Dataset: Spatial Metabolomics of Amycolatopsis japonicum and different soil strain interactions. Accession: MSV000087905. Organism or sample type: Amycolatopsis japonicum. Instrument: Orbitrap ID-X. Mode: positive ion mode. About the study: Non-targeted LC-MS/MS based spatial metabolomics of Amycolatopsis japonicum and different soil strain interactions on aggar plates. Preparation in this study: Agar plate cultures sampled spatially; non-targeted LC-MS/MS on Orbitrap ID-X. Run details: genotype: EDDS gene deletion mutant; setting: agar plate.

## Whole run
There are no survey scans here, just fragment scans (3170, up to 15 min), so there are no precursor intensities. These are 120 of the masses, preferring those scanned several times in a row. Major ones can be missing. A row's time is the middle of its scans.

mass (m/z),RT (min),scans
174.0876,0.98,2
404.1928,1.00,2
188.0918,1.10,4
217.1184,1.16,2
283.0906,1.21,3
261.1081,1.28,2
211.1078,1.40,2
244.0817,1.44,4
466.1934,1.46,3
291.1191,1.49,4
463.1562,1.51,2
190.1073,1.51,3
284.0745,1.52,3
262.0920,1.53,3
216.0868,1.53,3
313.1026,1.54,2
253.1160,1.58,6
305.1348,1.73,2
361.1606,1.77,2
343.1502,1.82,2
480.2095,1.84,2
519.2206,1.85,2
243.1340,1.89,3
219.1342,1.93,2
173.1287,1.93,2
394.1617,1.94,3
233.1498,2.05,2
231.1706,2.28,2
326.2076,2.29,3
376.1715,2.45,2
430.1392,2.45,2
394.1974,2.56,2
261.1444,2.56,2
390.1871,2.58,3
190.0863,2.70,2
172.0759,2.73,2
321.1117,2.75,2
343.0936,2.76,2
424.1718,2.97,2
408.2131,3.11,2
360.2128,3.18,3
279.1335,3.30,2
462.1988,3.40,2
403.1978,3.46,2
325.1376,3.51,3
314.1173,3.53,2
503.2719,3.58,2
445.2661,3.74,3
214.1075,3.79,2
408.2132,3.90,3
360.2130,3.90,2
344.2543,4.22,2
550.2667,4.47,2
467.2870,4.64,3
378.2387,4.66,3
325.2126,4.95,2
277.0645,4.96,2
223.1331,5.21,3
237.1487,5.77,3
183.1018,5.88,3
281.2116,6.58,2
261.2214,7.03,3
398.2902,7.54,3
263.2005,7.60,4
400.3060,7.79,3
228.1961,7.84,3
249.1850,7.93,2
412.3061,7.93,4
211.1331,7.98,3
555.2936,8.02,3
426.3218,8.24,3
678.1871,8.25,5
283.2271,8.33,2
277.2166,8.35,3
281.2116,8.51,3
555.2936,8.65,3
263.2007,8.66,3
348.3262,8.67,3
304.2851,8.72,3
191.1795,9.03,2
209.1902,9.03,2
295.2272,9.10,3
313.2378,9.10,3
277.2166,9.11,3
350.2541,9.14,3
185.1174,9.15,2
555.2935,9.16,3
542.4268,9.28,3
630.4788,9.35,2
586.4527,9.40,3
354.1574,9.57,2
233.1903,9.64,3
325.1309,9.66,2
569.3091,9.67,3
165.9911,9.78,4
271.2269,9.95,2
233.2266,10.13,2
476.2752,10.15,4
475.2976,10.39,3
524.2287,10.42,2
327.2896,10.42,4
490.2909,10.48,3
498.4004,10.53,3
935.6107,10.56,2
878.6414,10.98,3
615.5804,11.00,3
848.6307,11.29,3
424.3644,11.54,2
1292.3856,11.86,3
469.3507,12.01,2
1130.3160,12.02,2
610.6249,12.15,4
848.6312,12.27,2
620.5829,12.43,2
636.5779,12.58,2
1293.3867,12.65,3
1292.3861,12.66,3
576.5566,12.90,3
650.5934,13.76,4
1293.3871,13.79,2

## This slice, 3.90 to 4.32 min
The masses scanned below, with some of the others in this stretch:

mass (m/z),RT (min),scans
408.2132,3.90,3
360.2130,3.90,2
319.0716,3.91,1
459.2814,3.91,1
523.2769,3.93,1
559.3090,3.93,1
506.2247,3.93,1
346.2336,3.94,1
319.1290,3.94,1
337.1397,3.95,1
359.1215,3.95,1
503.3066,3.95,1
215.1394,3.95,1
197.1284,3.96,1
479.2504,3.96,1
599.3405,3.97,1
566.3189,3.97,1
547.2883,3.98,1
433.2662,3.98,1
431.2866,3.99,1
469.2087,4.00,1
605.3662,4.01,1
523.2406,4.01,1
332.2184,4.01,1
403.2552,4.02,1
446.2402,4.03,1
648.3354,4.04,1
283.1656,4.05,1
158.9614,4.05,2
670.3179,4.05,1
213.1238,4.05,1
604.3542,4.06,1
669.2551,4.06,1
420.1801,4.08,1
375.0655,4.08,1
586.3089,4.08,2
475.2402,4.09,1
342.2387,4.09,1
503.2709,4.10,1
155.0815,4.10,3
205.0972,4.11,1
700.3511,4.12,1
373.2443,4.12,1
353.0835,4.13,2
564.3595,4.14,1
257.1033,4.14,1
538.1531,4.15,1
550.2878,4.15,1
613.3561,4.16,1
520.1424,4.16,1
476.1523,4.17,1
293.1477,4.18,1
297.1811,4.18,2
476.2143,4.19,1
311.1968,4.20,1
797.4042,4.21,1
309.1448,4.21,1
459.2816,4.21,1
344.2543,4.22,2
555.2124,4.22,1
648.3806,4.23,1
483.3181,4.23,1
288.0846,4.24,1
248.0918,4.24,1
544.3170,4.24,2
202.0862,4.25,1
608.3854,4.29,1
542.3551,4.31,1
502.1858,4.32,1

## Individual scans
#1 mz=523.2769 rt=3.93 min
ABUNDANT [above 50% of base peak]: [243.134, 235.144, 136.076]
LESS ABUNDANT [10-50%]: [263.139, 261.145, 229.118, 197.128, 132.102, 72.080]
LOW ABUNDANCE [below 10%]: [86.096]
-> Likely formula C25H38N4O8 ([M+H]+, ion C25H39N4O8+).
Fragment ions: 72.080 = C4H10N+; 86.096 = C5H12N+; 132.102 = C6H14NO2+; 136.076 = C8H10NO+; 197.128 = C10H17N2O2+; 229.118 = C10H17N2O4+; 235.144 = C13H19N2O2+; 243.134 = C11H19N2O4+; 261.145 = C11H21N2O5+; 263.139 = C14H19N2O3+

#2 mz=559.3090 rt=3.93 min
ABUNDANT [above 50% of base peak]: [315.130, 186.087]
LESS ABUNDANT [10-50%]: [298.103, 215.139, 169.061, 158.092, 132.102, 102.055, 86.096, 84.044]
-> Likely formula C24H42N6O9 ([M+H]+, ion C24H43N6O9+).
Possible structures for C24H42N6O9 [M+H]+ (probability): CCC(C)C(NC(=O)C(NC(=O)C(CCC(=O)O)NC(=O)CNC(=O)C(N)CCC(N)=O)C(C)CC)C(=O)O (in silico) (8%); CC(C)CC(N)C(=O)NC(CC(N)=O)C(=O)NC(CCC(=O)O)C(=O)NC(C)C(=O)NC(CC(C)C)C(=O)O (4%); other (88%)
Fragment ions: 84.044 = C4H6NO+; 86.096 = C5H12N+; 102.055 = C4H8NO2+; 132.102 = C6H14NO2+; 158.092 = C6H12N3O2+; 169.061 = C7H9N2O3+; 186.087 = C7H12N3O3+; 215.139 = C10H19N2O3+; 298.103 = C12H16N3O6+; 315.130 = C12H19N4O6+

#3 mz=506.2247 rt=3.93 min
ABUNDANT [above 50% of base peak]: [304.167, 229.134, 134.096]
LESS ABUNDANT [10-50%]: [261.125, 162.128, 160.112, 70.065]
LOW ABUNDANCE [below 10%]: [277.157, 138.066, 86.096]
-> By mass alone: 162.128 C11H16N+, 160.112 C11H14N+, 138.066 C6H8N3O+, 134.096 C9H12N+, 86.096 C5H12N+, 70.065 C4H8N+. Ranked ion formulas (unconfirmed): C23H32N5O8+ 0.08.

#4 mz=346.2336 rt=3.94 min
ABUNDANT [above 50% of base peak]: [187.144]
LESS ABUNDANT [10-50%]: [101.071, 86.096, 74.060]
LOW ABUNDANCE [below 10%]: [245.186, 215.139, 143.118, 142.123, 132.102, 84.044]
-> Tentatively Thr-Ile-Leu, CCC(C)C(NC(=O)C(N)C(C)O)C(=O)NC(CC(C)C)C(=O)O or a related isomer (C16H31N3O5, [M+H]+). Class: Polypeptides.
Possible structures for C16H31N3O5 [M+H]+ (probability): Thr-Ile-Leu, CCC(C)C(NC(=O)C(N)C(C)O)C(=O)NC(CC(C)C)C(=O)O (9%); Thr-Ile-Ile, CCC(C)C(NC(=O)C(NC(=O)C(N)C(C)O)C(C)CC)C(=O)O (5%); Thr-Leu-Leu, CC(C)CC(NC(=O)C(CC(C)C)NC(=O)C(N)C(C)O)C(=O)O (5%); Thr-Leu-Ile, CCC(C)C(NC(=O)C(CC(C)C)NC(=O)C(N)C(C)O)C(=O)O (4%); other (77%)
Fragment ions: 74.060 = C3H8NO+; 84.044 = C4H6NO+; 86.096 = C5H12N+; 101.071 = C4H9N2O+; 142.123 = C8H16NO+; 143.118 = C7H15N2O+; 187.144 = C9H19N2O2+; 215.139 = C10H19N2O3+

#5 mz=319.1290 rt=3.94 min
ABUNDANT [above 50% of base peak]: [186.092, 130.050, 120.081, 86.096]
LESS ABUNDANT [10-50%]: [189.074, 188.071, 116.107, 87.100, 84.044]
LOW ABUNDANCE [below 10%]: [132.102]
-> Ion formula C16H19N2O5+; adduct and structure open. Class: Carboxylic acids and derivatives.
Possible structures (probability): CC(=O)NC(CCC(=O)NC(Cc1ccccc1)C(=O)O)C(=O)O as [M+H-H2O]+ (in silico) (13%); CC(=O)NC(Cc1ccccc1)C(=O)NC(CCC(=O)O)C(=O)O as [M+H-H2O]+ (7%); CC(=O)NC(Cc1ccccc1)C(=O)N1C(=O)CCC1C(=O)O as [M+H]+ (in silico) (4%); other (76%)
Fragment ions: 84.044 = C4H6NO+; 86.096 = C5H12N+; 116.107 = C6H14NO+; 120.081 = C8H10N+; 130.050 = C5H8NO3+; 132.102 = C6H14NO2+; 186.092 = C12H12NO+; 188.071 = C11H10NO2+

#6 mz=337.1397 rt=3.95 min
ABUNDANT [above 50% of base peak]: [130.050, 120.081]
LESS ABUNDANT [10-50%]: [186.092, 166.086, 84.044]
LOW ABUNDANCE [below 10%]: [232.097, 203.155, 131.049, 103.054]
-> Likely formula C16H20N2O6 ([M+H]+, ion C16H21N2O6+). Class: Carboxylic acids and derivatives.
Possible structures for C16H20N2O6 [M+H]+ (probability): CC(=O)NC(CCC(=O)NC(Cc1ccccc1)C(=O)O)C(=O)O (in silico) (19%); other (81%)
Fragment ions: 84.044 = C4H6NO+; 120.081 = C8H10N+; 130.050 = C5H8NO3+; 166.086 = C9H12NO2+; 186.092 = C12H12NO+; 203.155 = C13H19N2+

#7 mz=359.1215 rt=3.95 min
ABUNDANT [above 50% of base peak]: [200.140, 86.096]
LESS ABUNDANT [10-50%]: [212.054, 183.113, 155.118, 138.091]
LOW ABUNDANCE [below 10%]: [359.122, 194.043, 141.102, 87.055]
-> Comes out with scan 6, and the two masses fit one molecule, C16H20N2O6, as [M+H]+ there and [M+Na]+ here. So this ion is probably C16H20N2NaO6+.
Fragment ions: 86.096 = C5H12N+; 87.055 = C3H7N2O+; 138.091 = C8H12NO+; 141.102 = C7H13N2O+; 155.118 = C8H15N2O+; 194.043 = C7H9NNaO4+; 212.054 = C7H11NNaO5+; 359.122 = C16H20N2NaO6+ precursor

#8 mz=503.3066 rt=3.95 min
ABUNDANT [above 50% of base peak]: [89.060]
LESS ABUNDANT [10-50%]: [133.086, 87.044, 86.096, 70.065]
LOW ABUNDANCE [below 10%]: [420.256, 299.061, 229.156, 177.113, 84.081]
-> By mass alone: 133.086 C6H13O3+, 89.060 C4H9O2+, 87.044 C4H7O2+, 86.096 C5H12N+, 84.081 C5H10N+, 70.065 C4H8N+.

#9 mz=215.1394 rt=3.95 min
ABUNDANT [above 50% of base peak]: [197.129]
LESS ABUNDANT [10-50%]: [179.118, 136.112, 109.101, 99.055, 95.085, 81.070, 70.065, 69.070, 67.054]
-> Ion formula C10H19N2O3+; adduct and structure open. May be an in-source fragment.
Fragment ions: 67.054 = C5H7+; 69.070 = C5H9+; 70.065 = C4H8N+; 81.070 = C6H9+; 95.085 = C7H11+; 99.055 = C4H7N2O+; 109.101 = C8H13+; 136.112 = C9H14N+ (CH5NO3 lost); 179.118 = C10H15N2O+ (2 H2O lost); 197.129 = C10H17N2O2+ (H2O lost)

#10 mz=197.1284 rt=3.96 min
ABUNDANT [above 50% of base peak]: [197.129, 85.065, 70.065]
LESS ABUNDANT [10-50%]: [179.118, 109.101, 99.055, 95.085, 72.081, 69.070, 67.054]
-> Ion formula C10H17N2O2+; adduct and structure open. May be an in-source fragment.
Fragment ions: 67.054 = C5H7+; 69.070 = C5H9+; 70.065 = C4H8N+; 72.081 = C4H10N+; 85.065 = C5H9O+; 95.085 = C7H11+; 99.055 = C4H7N2O+ (C6H10O lost); 109.101 = C8H13+ (C2H4N2O2 lost); 179.118 = C10H15N2O+ (H2O lost); 197.129 = C10H17N2O2+ precursor

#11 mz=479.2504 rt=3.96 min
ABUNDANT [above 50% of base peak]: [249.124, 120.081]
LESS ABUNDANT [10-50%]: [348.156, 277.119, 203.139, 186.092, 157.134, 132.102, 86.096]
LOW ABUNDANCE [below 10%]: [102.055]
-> Likely formula C23H34N4O7 ([M+H]+, ion C23H35N4O7+).
Fragment ions: 86.096 = C5H12N+; 102.055 = C4H8NO2+; 120.081 = C8H10N+; 132.102 = C6H14NO2+; 157.134 = C8H17N2O+; 186.092 = C12H12NO+; 203.139 = C9H19N2O3+; 249.124 = C13H17N2O3+; 277.119 = C14H17N2O4+; 348.156 = C17H22N3O5+

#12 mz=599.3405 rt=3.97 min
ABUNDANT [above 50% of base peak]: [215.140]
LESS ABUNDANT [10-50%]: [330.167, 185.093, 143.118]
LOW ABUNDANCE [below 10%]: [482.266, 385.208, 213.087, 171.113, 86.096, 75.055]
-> By mass alone: 171.113 C8H15N2O2+, 143.118 C7H15N2O+, 86.096 C5H12N+.

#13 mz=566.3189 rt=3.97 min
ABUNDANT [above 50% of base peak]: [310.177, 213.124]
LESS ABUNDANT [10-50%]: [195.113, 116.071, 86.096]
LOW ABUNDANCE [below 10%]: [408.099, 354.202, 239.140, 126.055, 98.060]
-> By mass alone: 126.055 C6H8NO2+, 116.071 C5H10NO2+, 98.060 C5H8NO+, 86.096 C5H12N+. Ranked ion formulas (unconfirmed): C25H49N3O9P+ 0.12.

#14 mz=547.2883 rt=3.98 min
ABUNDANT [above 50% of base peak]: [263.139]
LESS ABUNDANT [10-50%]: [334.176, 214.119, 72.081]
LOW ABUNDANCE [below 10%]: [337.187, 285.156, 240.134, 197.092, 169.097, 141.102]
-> Likely formula C26H38N6O7 ([M+H]+, ion C26H39N6O7+). Class: Polypeptides.
Possible structures for C26H38N6O7 [M+H]+ (probability): CC(NC(=O)C(CC(N)=O)NC(=O)C(N)C(C)C)C(=O)N1CCCC1C(=O)NC(Cc1ccccc1)C(=O)O (in silico) (16%); other (84%)
Fragment ions: 72.081 = C4H10N+; 141.102 = C7H13N2O+; 169.097 = C8H13N2O2+; 197.092 = C9H13N2O3+; 214.119 = C9H16N3O3+; 240.134 = C11H18N3O3+; 263.139 = C14H19N2O3+; 285.156 = C12H21N4O4+; 334.176 = C17H24N3O4+

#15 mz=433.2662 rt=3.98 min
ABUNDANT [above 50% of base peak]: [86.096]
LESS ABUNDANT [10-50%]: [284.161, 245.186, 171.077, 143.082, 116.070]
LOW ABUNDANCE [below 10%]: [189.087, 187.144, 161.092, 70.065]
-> Likely formula C19H36N4O7 ([M+H]+, ion C19H37N4O7+).
Fragment ions: 70.065 = C4H8N+; 86.096 = C5H12N+; 116.070 = C5H10NO2+; 143.082 = C6H11N2O2+; 161.092 = C6H13N2O3+; 171.077 = C7H11N2O3+; 187.144 = C9H19N2O2+; 189.087 = C7H13N2O4+; 245.186 = C12H25N2O3+; 284.161 = C13H22N3O4+

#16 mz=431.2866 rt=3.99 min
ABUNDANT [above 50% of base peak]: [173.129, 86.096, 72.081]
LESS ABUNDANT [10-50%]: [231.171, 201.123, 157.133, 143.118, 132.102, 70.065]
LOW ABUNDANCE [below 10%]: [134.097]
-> Likely formula C20H38N4O6 ([M+H]+, ion C20H39N4O6+).
Fragment ions: 70.065 = C4H8N+; 72.081 = C4H10N+; 86.096 = C5H12N+; 132.102 = C6H14NO2+; 134.097 = C9H12N+; 143.118 = C7H15N2O+; 157.133 = C8H17N2O+; 173.129 = C8H17N2O2+; 201.123 = C9H17N2O3+; 231.171 = C11H23N2O3+

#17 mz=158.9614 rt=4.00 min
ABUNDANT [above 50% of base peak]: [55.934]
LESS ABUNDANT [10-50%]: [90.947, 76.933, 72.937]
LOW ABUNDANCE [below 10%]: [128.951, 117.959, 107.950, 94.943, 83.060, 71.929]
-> Reads as salt cluster ion.

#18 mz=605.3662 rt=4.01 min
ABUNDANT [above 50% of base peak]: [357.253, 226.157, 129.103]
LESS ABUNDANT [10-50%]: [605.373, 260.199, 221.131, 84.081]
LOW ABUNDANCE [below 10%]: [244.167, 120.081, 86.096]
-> By mass alone: 120.081 C8H10N+, 86.096 C5H12N+, 84.081 C5H10N+.

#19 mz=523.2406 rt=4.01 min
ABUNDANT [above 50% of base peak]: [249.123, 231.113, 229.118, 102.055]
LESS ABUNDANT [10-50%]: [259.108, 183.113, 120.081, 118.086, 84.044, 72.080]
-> Likely formula C24H34N4O9 ([M+H]+, ion C24H35N4O9+). Class: Polypeptides.
Possible structures for C24H34N4O9 [M+H]+ (probability): CC(C)C(NC(=O)C(CCC(=O)O)NC(=O)C(Cc1ccccc1)NC(=O)C(N)CCC(=O)O)C(=O)O (in silico) (22%); other (78%)
Fragment ions: 72.080 = C4H10N+; 84.044 = C4H6NO+; 102.055 = C4H8NO2+; 118.086 = C5H12NO2+; 120.081 = C8H10N+; 183.113 = C9H15N2O2+; 229.118 = C10H17N2O4+; 231.113 = C13H15N2O2+; 249.123 = C13H17N2O3+; 259.108 = C14H15N2O3+

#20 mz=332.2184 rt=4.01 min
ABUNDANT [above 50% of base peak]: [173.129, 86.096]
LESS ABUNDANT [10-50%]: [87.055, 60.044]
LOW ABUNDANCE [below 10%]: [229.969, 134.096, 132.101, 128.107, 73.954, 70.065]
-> Likely formula C15H29N3O5 ([M+H]+, ion C15H30N3O5+). Class: Carboxylic acids and derivatives.
Possible structures for C15H29N3O5 [M+H]+ (probability): Ser-Ile-Ile, CCC(C)C(NC(=O)C(NC(=O)C(N)CO)C(C)CC)C(=O)O (16%); Ser-Ile-Leu, CCC(C)C(NC(=O)C(N)CO)C(=O)NC(CC(C)C)C(=O)O (10%); Ser-Leu-Leu, CC(C)CC(NC(=O)C(CC(C)C)NC(=O)C(N)CO)C(=O)O (4%); Ser-Leu-Ile, CCC(C)C(NC(=O)C(CC(C)C)NC(=O)C(N)CO)C(=O)O (4%); other (66%)
Fragment ions: 60.044 = C2H6NO+; 70.065 = C4H8N+; 86.096 = C5H12N+; 87.055 = C3H7N2O+; 128.107 = C7H14NO+; 132.101 = C6H14NO2+; 134.096 = C9H12N+; 173.129 = C8H17N2O2+

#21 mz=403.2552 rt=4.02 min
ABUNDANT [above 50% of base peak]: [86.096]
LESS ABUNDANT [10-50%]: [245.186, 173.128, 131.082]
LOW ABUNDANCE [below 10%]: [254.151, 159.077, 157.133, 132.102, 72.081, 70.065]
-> Likely formula C18H34N4O6 ([M+H]+, ion C18H35N4O6+). Class: Polypeptides.
Fragment ions: 70.065 = C4H8N+; 72.081 = C4H10N+; 86.096 = C5H12N+; 131.082 = C5H11N2O2+; 132.102 = C6H14NO2+; 157.133 = C8H17N2O+; 159.077 = C6H11N2O3+; 173.128 = C8H17N2O2+; 245.186 = C12H25N2O3+

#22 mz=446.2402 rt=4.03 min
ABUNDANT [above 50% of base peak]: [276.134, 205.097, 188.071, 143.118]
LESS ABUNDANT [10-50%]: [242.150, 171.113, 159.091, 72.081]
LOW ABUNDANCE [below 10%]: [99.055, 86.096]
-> Likely formula C22H31N5O5 ([M+H]+, ion C22H32N5O5+). Class: Polypeptides.
Possible structures for C22H31N5O5 [M+H]+ (probability): CC(N)C(=O)NC(C(=O)NC(C)C(=O)NC(Cc1c[nH]c2ccccc12)C(=O)O)C(C)C (in silico) (12%); CC(NC(=O)C(C)NC(=O)C(N)C(C)C)C(=O)NC(Cc1c[nH]c2ccccc12)C(=O)O (in silico) (3%); other (85%)
Fragment ions: 72.081 = C4H10N+; 86.096 = C5H12N+; 99.055 = C4H7N2O+; 143.118 = C7H15N2O+; 159.091 = C10H11N2+; 171.113 = C8H15N2O2+; 188.071 = C11H10NO2+; 205.097 = C11H13N2O2+; 242.150 = C11H20N3O3+; 276.134 = C14H18N3O3+

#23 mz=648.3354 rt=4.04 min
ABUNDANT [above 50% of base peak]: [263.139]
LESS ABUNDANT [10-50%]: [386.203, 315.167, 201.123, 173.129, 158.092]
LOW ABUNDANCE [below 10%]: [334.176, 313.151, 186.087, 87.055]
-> Likely formula C30H45N7O9 ([M+H]+, ion C30H46N7O9+). Class: Carboxylic acids and derivatives.
Possible structures for C30H45N7O9 [M+H]+ (probability): CC(NC(=O)C(CC(N)=O)NC(=O)C(NC(=O)C(N)C(C)O)C(C)C)C(=O)N1CCCC1C(=O)NC(Cc1ccccc1)C(=O)O (in silico) (12%); other (88%)
Fragment ions: 87.055 = C3H7N2O+; 158.092 = C6H12N3O2+; 173.129 = C8H17N2O2+; 186.087 = C7H12N3O3+; 201.123 = C9H17N2O3+; 263.139 = C14H19N2O3+; 313.151 = C13H21N4O5+; 315.167 = C13H23N4O5+; 386.203 = C16H28N5O6+

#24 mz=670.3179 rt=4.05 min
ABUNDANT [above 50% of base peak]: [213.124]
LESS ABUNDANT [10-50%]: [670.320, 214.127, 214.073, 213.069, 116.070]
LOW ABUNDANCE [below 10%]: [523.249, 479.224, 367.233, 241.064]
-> Elutes with scan 23, and the two masses fit one molecule, C30H45N7O9, as [M+H]+ there and [M+Na]+ here. That would make the ion C30H45N7NaO9+.
Fragment ions: 116.070 = C5H10NO2+; 213.069 = C17H9+; 213.124 = C10H17N2O3+; 670.320 = C30H45N7NaO9+ precursor

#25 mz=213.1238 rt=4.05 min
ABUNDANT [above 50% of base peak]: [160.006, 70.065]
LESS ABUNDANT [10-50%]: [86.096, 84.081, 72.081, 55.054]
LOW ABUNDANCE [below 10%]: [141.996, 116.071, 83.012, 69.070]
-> Likely formula C10H16N2O3 ([M+H]+, ion C10H17N2O3+). Class: Carboxylic acids and derivatives.
Possible structures for C10H16N2O3 [M+H]+ (probability): Pro-Pro, O=C(O)C1CCCN1C(=O)C1CCCN1 (36%); other (64%)
Fragment ions: 55.054 = C4H7+; 70.065 = C4H8N+; 72.081 = C4H10N+; 84.081 = C5H10N+; 86.096 = C5H12N+; 116.071 = C5H10NO2+ (C5H7NO lost)

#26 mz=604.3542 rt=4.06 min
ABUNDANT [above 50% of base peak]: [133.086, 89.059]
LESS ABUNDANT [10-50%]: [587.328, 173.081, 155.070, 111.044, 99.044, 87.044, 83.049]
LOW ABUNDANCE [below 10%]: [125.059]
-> Likely formula C26H50O14 ([M+NH4]+, ion C26H54NO14+).
Fragment ions: 83.049 = C5H7O+; 87.044 = C4H7O2+; 89.059 = C4H9O2+; 99.044 = C5H7O2+; 111.044 = C6H7O2+; 125.059 = C7H9O2+; 133.086 = C6H13O3+; 155.070 = C8H11O3+; 173.081 = C8H13O4+; 587.328 = C26H51O14+ (NH3 lost)

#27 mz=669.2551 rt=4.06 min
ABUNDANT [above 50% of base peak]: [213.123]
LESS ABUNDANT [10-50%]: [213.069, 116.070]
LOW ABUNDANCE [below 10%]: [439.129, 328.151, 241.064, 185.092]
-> Ion formula C28H41N6O11S+; adduct and structure open.
Fragment ions: 116.070 = C5H10NO2+; 213.123 = C10H17N2O3+

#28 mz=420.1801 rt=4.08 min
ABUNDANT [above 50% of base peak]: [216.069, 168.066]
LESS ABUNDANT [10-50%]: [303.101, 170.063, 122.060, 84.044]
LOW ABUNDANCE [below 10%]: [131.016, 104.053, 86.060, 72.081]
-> Ranked ion formulas (unconfirmed): C17H30N3O7S+ 0.52. The first would be C17H29N3O7S as [M+H]+. Assuming C17H30N3O7S+: assigned ions: 303.101 C12H19N2O5S+, 216.069 C9H14NO3S+, 170.063 C8H12NOS+, 168.066 C8H10NO3+, 131.016 C5H7O2S+, 122.060 C7H8NO+, 104.053 C4H10NS+, 86.060 C4H8NO+, 84.044 C4H6NO+, 72.081 C4H10N+.

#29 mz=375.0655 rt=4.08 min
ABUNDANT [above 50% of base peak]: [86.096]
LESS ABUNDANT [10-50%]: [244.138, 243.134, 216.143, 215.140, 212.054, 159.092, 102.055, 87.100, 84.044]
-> By mass alone: 159.092 C10H11N2+, 102.055 C4H8NO2+, 86.096 C5H12N+, 84.044 C4H6NO+.

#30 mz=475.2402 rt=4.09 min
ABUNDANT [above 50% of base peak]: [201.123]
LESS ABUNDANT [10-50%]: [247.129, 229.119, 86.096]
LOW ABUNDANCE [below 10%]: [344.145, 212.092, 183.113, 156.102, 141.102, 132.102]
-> Likely formula C20H34N4O9 ([M+H]+, ion C20H35N4O9+). Class: Polypeptides.
Fragment ions: 86.096 = C5H12N+; 132.102 = C6H14NO2+; 141.102 = C7H13N2O+; 156.102 = C8H14NO2+; 183.113 = C9H15N2O2+; 201.123 = C9H17N2O3+; 212.092 = C10H14NO4+; 229.119 = C10H17N2O4+; 247.129 = C10H19N2O5+; 344.145 = C14H22N3O7+

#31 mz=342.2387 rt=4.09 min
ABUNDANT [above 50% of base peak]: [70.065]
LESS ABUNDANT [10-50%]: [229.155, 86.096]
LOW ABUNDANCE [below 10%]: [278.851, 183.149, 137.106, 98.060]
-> diprotin A, C17H31N3O4, [M+H]+, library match (level 2). SMILES CCC(C)C(N)C(=O)N1CCCC1C(=O)NC(C(=O)O)C(C)CC A positional isomer or stereoisomer could give the same spectrum. Belongs to Organic acids and derivatives / Carboxylic acids and derivatives.
Fragment ions: 70.065 = C4H8N+; 86.096 = C5H12N+; 98.060 = C5H8NO+; 183.149 = C10H19N2O+; 229.155 = C11H21N2O3+

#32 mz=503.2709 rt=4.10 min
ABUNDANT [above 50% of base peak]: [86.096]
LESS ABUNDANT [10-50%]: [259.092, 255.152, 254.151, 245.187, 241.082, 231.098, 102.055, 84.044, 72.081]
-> Likely formula C22H38N4O9 ([M+H]+, ion C22H39N4O9+). Class: Polypeptides.
Fragment ions: 72.081 = C4H10N+; 84.044 = C4H6NO+; 86.096 = C5H12N+; 102.055 = C4H8NO2+; 231.098 = C9H15N2O5+; 241.082 = C10H13N2O5+; 254.151 = C14H22O4+•; 259.092 = C10H15N2O6+

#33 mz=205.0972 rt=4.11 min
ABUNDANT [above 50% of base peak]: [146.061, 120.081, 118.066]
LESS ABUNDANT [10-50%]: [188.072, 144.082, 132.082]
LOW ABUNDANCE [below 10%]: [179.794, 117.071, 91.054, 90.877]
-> Tentatively Tryptophan, NC(Cc1c[nH]c2ccccc12)C(=O)O (C11H12N2O2, [M+H]+). This scan alone may not settle the call.
Possible structures for C11H12N2O2 [M+H]+ (probability): Tryptophan, NC(Cc1c[nH]c2ccccc12)C(=O)O (69%); other (31%)
Fragment ions: 91.054 = C7H7+; 117.071 = C9H9+ (C2H4N2O2 lost); 118.066 = C8H8N+ (C3H5NO2 lost); 120.081 = C8H10N+ (C3H3NO2 lost)

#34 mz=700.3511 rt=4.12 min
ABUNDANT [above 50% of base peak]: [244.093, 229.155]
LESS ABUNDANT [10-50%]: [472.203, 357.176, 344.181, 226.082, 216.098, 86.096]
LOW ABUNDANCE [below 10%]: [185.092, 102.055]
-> By mass alone: 102.055 C4H8NO2+, 86.096 C5H12N+.

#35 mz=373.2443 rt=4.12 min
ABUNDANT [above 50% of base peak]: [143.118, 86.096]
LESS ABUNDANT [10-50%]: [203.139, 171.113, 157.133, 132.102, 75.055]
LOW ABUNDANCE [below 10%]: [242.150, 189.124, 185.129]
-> Likely formula C17H32N4O5 ([M+H]+, ion C17H33N4O5+).
Fragment ions: 75.055 = C2H7N2O+; 86.096 = C5H12N+; 132.102 = C6H14NO2+; 143.118 = C7H15N2O+; 157.133 = C8H17N2O+; 171.113 = C8H15N2O2+; 185.129 = C9H17N2O2+; 189.124 = C8H17N2O3+; 203.139 = C9H19N2O3+; 242.150 = C11H20N3O3+

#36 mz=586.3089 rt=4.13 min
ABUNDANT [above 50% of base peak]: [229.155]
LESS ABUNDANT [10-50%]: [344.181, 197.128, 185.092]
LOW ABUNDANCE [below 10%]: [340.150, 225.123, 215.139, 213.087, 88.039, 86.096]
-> Likely formula C26H43N5O10 ([M+H]+, ion C26H44N5O10+). Class: Polypeptides.
Fragment ions: 86.096 = C5H12N+; 88.039 = C3H6NO2+; 185.092 = C8H13N2O3+; 197.128 = C10H17N2O2+; 213.087 = C9H13N2O4+; 215.139 = C10H19N2O3+; 225.123 = C11H17N2O3+; 229.155 = C11H21N2O3+; 340.150 = C15H22N3O6+; 344.181 = C15H26N3O6+

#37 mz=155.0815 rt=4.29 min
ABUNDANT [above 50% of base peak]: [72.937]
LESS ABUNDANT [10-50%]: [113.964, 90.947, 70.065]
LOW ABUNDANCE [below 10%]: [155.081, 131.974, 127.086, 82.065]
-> Tentative composition C7H11N2O2+. Much of the strong signal is not assigned to this ion.

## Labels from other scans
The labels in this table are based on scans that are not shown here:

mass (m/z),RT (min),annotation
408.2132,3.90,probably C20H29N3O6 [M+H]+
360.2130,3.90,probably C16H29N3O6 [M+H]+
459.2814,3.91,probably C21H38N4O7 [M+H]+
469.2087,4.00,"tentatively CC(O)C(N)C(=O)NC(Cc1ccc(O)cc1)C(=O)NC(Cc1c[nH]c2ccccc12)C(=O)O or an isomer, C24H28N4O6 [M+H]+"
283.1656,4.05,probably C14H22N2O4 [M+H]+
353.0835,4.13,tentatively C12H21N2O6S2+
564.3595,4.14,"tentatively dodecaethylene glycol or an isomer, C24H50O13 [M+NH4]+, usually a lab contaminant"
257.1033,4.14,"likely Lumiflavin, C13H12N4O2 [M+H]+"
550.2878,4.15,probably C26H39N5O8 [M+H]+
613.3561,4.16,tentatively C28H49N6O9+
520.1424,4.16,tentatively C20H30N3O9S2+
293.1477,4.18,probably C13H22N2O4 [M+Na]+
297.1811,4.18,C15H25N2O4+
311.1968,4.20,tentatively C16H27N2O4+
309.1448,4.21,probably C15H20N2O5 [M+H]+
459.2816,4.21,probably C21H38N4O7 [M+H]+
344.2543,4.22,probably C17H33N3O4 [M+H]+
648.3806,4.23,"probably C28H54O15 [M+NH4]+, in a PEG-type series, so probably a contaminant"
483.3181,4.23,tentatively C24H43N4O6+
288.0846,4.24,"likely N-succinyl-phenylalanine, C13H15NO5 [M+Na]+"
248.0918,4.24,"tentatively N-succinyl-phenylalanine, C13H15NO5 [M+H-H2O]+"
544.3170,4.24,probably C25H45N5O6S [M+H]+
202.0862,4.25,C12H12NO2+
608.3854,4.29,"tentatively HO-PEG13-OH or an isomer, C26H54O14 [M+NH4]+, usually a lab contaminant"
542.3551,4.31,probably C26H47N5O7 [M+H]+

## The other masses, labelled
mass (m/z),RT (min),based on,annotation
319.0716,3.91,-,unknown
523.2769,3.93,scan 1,probably C25H38N4O8 [M+H]+
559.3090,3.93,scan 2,probably C24H42N6O9 [M+H]+
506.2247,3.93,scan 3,unknown
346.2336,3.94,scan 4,"tentatively Thr-Ile-Leu or an isomer, C16H31N3O5 [M+H]+"
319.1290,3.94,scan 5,C16H19N2O5+
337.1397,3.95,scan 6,probably C16H20N2O6 [M+H]+
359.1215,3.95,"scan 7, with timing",probably [M+Na]+ of the molecule that gives 337.1397 (C16H20N2O6)
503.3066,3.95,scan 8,unknown
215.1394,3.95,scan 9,C10H19N2O3+
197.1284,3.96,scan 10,C10H17N2O2+
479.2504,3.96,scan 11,probably C23H34N4O7 [M+H]+
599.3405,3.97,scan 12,unknown
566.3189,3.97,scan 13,unknown
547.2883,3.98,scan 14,probably C26H38N6O7 [M+H]+
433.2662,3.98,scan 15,probably C19H36N4O7 [M+H]+
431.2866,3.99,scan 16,probably C20H38N4O6 [M+H]+
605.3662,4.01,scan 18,unknown
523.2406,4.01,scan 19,probably C24H34N4O9 [M+H]+
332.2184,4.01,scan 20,probably C15H29N3O5 [M+H]+
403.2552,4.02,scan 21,probably C18H34N4O6 [M+H]+
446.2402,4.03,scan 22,probably C22H31N5O5 [M+H]+
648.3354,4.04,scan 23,probably C30H45N7O9 [M+H]+
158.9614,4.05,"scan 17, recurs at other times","probably a salt cluster ion (perhaps background, or a peak's tail)"
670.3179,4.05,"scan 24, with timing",probably [M+Na]+ of the molecule that gives 648.3354 (C30H45N7O9)
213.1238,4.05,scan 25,probably C10H16N2O3 [M+H]+
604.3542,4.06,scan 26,"probably C26H50O14 [M+NH4]+, in a PEG-type series, so probably a contaminant"
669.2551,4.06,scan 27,C28H41N6O11S+
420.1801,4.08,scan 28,unknown
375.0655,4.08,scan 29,unknown
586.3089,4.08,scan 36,probably C26H43N5O10 [M+H]+
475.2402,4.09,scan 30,probably C20H34N4O9 [M+H]+
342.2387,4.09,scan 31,"putatively diprotin A or an isomer, C17H31N3O4 [M+H]+"
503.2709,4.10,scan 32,probably C22H38N4O9 [M+H]+
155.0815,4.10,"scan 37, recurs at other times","tentatively C7H11N2O2+ (the spectrum may be mixed) (perhaps background, or a peak's tail)"
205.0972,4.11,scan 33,"tentatively Tryptophan, C11H12N2O2 [M+H]+"
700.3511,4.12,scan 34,unknown
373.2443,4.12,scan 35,probably C17H32N4O5 [M+H]+
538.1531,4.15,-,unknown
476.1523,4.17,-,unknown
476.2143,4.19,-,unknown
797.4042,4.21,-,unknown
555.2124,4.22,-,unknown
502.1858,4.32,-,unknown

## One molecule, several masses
- At 3.95 min, 2 masses probably come from one molecule, C16H20N2O6: 337.1397 [M+H]+ and 359.1215 [M+Na]+.
- At 4.04 min, 2 masses probably come from one molecule, C30H45N7O9: 648.3354 [M+H]+ and 670.3179 [M+Na]+.